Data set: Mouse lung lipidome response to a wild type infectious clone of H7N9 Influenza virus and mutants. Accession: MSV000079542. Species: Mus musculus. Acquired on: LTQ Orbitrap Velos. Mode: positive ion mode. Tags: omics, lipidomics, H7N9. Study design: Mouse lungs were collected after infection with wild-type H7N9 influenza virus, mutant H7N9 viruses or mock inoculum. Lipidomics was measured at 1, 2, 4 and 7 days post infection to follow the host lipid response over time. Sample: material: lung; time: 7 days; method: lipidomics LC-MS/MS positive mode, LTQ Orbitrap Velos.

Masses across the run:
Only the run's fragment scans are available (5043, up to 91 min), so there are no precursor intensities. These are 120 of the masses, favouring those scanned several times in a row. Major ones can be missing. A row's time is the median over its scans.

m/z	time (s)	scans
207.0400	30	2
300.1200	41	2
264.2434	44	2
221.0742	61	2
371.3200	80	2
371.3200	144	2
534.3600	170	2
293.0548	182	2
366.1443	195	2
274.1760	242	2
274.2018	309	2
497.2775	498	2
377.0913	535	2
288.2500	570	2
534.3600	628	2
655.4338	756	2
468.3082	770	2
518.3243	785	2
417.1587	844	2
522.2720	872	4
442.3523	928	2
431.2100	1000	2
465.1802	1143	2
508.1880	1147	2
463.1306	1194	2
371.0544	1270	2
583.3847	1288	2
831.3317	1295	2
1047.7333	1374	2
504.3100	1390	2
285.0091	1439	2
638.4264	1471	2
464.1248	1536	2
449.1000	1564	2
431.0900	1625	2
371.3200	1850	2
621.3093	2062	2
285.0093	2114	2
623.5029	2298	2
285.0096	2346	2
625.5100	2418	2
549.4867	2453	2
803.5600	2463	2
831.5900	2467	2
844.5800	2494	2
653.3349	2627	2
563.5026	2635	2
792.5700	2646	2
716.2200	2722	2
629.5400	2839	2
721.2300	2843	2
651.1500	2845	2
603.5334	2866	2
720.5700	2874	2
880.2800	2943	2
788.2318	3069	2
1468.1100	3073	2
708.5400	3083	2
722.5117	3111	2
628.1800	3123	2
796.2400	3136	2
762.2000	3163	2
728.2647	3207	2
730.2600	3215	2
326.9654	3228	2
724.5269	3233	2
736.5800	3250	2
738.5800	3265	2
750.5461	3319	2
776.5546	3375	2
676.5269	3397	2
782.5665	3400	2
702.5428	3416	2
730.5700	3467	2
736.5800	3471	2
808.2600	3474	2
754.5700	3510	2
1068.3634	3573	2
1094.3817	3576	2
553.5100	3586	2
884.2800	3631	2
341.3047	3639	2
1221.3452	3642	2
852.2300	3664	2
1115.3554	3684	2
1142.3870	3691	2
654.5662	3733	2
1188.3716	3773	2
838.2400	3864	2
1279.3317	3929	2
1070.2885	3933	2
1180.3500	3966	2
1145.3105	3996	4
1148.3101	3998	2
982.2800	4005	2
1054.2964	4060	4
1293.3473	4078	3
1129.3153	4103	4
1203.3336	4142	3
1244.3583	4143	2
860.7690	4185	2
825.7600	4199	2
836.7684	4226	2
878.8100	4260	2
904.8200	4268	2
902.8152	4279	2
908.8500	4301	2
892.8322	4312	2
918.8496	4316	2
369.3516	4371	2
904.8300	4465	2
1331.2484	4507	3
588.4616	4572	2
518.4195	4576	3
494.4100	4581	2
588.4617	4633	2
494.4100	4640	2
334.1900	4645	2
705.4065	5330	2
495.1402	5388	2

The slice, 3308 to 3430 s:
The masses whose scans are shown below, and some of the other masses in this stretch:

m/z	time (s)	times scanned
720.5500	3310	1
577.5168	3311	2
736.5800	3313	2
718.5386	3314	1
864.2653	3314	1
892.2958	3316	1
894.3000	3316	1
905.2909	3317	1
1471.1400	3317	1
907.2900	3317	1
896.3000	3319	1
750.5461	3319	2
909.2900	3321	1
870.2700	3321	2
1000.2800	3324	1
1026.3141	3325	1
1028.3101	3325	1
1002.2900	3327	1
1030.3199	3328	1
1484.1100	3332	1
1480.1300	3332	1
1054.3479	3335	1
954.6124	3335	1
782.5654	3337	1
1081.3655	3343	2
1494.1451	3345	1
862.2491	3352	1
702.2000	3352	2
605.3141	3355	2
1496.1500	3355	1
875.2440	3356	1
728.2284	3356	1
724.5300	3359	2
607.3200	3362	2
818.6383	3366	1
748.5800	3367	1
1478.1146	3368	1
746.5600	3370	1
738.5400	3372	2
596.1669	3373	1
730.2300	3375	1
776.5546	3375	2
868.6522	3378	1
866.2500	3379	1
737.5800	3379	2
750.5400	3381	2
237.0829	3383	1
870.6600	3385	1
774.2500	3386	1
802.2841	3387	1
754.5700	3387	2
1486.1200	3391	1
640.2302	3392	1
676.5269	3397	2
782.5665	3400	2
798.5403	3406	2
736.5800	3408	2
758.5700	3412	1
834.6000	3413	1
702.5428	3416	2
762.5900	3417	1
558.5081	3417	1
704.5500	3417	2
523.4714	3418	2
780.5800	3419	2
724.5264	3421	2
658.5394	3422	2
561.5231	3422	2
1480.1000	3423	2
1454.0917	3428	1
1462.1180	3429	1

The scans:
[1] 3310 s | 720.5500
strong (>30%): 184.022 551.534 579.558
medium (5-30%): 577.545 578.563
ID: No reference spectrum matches. Candidate ion formulas, none certain: C39H79NO8P+, score 0.28.

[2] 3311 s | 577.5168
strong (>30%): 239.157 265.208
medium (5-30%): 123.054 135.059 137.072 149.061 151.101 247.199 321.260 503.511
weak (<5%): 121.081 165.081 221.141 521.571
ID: Composition C37H69O4+; not identified further. This scan alone may not settle the call.

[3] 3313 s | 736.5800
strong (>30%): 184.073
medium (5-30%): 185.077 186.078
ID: A weak lead: PC O-32:0;O, C40H82NO8P, [M+H]+. Estimated probability 0.83.

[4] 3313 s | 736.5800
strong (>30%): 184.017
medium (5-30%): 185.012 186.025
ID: A weak lead: PC O-32:0;O, C40H82NO8P, [M+H]+. This scan alone may not settle the call. Estimated probability 0.77.

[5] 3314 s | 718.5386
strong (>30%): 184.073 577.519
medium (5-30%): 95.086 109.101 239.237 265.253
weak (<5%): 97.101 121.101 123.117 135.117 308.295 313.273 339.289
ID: Assigned product ions: 577.519 C37H69O4+, 265.253 C18H33O+, 239.237 C16H31O+, 184.073 C5H15NO4P+, 109.101 C8H13+, 95.086 C7H11+. Composition C39H77NO8P+; not identified further. Estimated probability 1.00. Likely class: Glycerophospholipids.

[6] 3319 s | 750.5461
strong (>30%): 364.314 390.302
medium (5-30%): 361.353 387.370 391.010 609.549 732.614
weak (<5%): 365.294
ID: Best ion formula, uncertain: C43H77NO7P+. This scan alone may not settle the call. Estimated probability 0.51.

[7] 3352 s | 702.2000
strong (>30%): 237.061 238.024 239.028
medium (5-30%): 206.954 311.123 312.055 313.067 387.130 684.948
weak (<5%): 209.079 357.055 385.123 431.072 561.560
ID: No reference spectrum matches. Candidate ion formulas, none certain: C31H37NNaO16+, score 0.36.

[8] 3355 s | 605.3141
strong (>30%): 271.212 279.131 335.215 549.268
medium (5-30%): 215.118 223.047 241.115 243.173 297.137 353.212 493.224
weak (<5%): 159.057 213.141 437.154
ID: Composition C33H51O6P2+; not identified further. This scan alone may not settle the call.

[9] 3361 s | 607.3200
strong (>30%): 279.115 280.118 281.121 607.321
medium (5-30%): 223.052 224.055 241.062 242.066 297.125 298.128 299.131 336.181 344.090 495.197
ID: Best ion formula, uncertain: C33H51O6P2+. The selected precursor is its M+2 isotope peak.

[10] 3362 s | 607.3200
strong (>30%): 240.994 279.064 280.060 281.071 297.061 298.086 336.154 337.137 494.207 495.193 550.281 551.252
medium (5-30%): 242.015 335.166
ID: Best ion formula, uncertain: C33H51O6P2+. The selected precursor is its M+2 isotope peak.

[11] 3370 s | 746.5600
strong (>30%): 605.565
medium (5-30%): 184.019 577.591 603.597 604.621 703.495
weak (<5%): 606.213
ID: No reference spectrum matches. Candidate ion formulas, none certain: C41H82NO6P2+, score 0.35.

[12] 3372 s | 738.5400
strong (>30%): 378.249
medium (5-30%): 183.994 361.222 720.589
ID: Best ion formula, uncertain: C42H77NO7P+. This scan alone may not settle the call.

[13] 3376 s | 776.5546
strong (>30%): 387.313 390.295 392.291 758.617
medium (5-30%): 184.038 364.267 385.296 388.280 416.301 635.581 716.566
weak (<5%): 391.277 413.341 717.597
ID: Composition C45H79NO7P+; not identified further. This scan alone may not settle the call.

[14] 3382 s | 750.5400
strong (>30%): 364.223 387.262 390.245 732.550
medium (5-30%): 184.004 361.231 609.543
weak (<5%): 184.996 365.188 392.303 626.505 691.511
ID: Composition C43H77NO7P+; not identified further. This scan alone may not settle the call.

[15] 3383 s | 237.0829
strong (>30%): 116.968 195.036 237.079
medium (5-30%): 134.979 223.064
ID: Reads as inorganic or metal-containing ion. Estimated probability 0.93.

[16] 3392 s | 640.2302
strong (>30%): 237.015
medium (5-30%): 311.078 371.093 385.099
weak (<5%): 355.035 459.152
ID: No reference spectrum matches. Formula: undetermined.

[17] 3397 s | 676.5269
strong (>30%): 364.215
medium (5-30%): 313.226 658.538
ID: Best ion formula, uncertain: C37H75NO7P+. Estimated probability 0.64.

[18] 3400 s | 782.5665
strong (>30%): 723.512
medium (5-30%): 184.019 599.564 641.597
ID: Best ion formula, uncertain: C44H81NO8P+. Some main peaks are unassigned, so the spectrum may be mixed.

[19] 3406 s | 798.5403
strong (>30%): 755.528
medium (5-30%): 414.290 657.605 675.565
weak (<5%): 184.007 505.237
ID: Composition C45H78NNaO7P+; not identified further. This scan alone may not settle the call.

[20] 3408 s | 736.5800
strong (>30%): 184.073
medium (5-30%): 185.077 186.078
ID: A weak lead: PC O-32:0;O, C40H82NO8P, [M+H]+. Estimated probability 0.83.

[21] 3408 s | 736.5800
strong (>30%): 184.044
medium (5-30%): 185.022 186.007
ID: Best ion formula, uncertain: C40H83NO8P+. Estimated probability 0.82. Likely class: Glycerophospholipids. This scan alone may not settle the call.

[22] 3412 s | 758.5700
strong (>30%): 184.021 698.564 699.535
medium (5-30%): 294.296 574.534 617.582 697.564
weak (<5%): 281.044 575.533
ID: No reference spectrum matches. Candidate ion formulas, none certain: C42H81NO8P+, score 0.54. The first would be C42H80NO8P as [M+H]+.

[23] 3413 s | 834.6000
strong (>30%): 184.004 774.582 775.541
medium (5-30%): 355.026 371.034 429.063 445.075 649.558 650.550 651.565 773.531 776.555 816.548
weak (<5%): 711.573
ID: A weak lead: PC 40:6, C48H84NO8P, [M+H]+. Estimated probability 0.59.

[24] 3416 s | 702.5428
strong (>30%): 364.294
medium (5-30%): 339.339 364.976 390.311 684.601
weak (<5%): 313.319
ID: Best ion formula, uncertain: C39H77NO7P+. This scan alone may not settle the call.

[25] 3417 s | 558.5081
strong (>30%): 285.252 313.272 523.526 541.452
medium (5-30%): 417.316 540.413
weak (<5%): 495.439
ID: Best ion formula, uncertain: C33H68NO5+. Some main peaks are unassigned, so the spectrum may be mixed.

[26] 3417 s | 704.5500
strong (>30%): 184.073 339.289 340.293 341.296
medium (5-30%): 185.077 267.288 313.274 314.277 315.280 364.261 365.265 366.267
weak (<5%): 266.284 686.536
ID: Best ion formula, uncertain: C39H77NO7P+. The selected precursor is its M+2 isotope peak. Estimated probability 0.82.

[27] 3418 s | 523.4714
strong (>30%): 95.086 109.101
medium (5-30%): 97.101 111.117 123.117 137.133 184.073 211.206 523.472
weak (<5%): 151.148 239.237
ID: Fragment formulas: 123.117 C9H15+, 109.101 C8H13+, 95.086 C7H11+. Best ion formula, uncertain: C33H63O4+.

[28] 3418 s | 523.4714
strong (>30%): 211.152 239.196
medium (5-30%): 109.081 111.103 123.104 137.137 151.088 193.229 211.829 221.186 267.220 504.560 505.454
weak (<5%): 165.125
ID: Composition C33H63O4+; not identified further. This scan alone may not settle the call.

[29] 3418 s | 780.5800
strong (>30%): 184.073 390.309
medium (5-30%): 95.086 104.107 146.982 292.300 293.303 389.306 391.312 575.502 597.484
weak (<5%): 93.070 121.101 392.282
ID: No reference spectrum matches. Formula: undetermined. Small ions: 104.107 C5H14NO+, 95.086 C7H11+.

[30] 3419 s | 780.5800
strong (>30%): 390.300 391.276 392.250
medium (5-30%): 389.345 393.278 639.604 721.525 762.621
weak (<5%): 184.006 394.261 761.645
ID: Best ion formula, uncertain: C45H81NO7P+. The selected precursor is its M+2 isotope peak. Estimated probability 0.57.

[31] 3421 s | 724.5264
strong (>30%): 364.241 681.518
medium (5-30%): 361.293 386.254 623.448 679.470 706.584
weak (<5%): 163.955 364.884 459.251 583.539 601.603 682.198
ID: Best ion formula, uncertain: C41H75NO7P+.

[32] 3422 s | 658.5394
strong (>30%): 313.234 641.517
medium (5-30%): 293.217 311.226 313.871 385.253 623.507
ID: Best ion formula, uncertain: C41H72NO5+.

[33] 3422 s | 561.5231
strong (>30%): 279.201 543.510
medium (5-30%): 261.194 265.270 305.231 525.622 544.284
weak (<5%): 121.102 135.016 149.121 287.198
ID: Best ion formula, uncertain: C37H69O3+. This scan alone may not settle the call. Some main peaks are unassigned, so the spectrum may be mixed.

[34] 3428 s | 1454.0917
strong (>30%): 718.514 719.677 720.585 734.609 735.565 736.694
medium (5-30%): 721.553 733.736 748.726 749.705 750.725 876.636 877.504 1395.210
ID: Best ion formula, uncertain: C80H156N2NaO14P2+. Another ion of the same compound would help confirm this. Some main peaks are unassigned, so the spectrum may be mixed.

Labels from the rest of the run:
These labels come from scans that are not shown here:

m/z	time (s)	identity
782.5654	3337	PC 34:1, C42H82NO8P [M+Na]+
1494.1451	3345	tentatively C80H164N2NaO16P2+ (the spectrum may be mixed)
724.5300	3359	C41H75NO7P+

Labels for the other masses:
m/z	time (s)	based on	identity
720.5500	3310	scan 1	unassigned
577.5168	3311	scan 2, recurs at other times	probably C37H69O4+ (perhaps background, or a peak's tail)
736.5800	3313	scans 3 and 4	tentatively PC O-32:0;O, C40H82NO8P [M+H]+
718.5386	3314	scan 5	C39H77NO8P+
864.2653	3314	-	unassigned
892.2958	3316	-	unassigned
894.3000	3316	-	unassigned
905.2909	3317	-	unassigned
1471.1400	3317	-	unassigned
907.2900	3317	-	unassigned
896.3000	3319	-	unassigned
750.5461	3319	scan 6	tentatively C43H77NO7P+
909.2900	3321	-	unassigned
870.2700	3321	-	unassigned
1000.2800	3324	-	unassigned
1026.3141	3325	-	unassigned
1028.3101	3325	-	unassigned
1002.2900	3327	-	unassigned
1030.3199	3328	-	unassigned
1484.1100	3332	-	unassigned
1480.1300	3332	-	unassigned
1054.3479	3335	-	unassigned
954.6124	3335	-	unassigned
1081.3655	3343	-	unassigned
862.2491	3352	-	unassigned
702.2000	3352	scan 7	unassigned
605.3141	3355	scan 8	probably C33H51O6P2+
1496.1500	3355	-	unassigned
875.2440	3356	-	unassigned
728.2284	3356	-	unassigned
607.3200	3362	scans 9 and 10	perhaps an isotope peak of C33H51O6P2+
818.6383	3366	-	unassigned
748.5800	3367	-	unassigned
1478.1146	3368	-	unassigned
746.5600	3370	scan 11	unassigned
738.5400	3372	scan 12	tentatively C42H77NO7P+
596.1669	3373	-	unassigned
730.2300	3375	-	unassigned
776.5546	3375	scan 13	probably C45H79NO7P+
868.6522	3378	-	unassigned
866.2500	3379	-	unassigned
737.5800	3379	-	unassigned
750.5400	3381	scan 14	probably C43H77NO7P+
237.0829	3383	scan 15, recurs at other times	probably an inorganic or metal-containing ion (perhaps background, or a peak's tail)
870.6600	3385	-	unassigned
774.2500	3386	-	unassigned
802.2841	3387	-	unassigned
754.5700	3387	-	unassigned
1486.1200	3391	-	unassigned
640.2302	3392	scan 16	unassigned
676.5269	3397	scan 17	tentatively C37H75NO7P+
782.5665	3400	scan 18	tentatively C44H81NO8P+ (the spectrum may be mixed)
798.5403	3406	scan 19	probably C45H78NNaO7P+
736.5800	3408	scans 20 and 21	tentatively PC O-32:0;O, C40H82NO8P [M+H]+
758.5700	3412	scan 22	unassigned
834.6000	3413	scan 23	tentatively PC 40:6, C48H84NO8P [M+H]+
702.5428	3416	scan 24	tentatively C39H77NO7P+
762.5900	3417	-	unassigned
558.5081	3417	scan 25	tentatively C33H68NO5+ (the spectrum may be mixed)
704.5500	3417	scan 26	perhaps an isotope peak of C39H77NO7P+
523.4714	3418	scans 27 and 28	tentatively C33H63O4+
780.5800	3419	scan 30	perhaps an isotope peak of C45H81NO7P+
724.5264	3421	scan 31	tentatively C41H75NO7P+
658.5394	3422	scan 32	tentatively C41H72NO5+
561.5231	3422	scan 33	tentatively C37H69O3+ (the spectrum may be mixed)
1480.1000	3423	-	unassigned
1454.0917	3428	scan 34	tentatively C80H156N2NaO14P2+ (the spectrum may be mixed)
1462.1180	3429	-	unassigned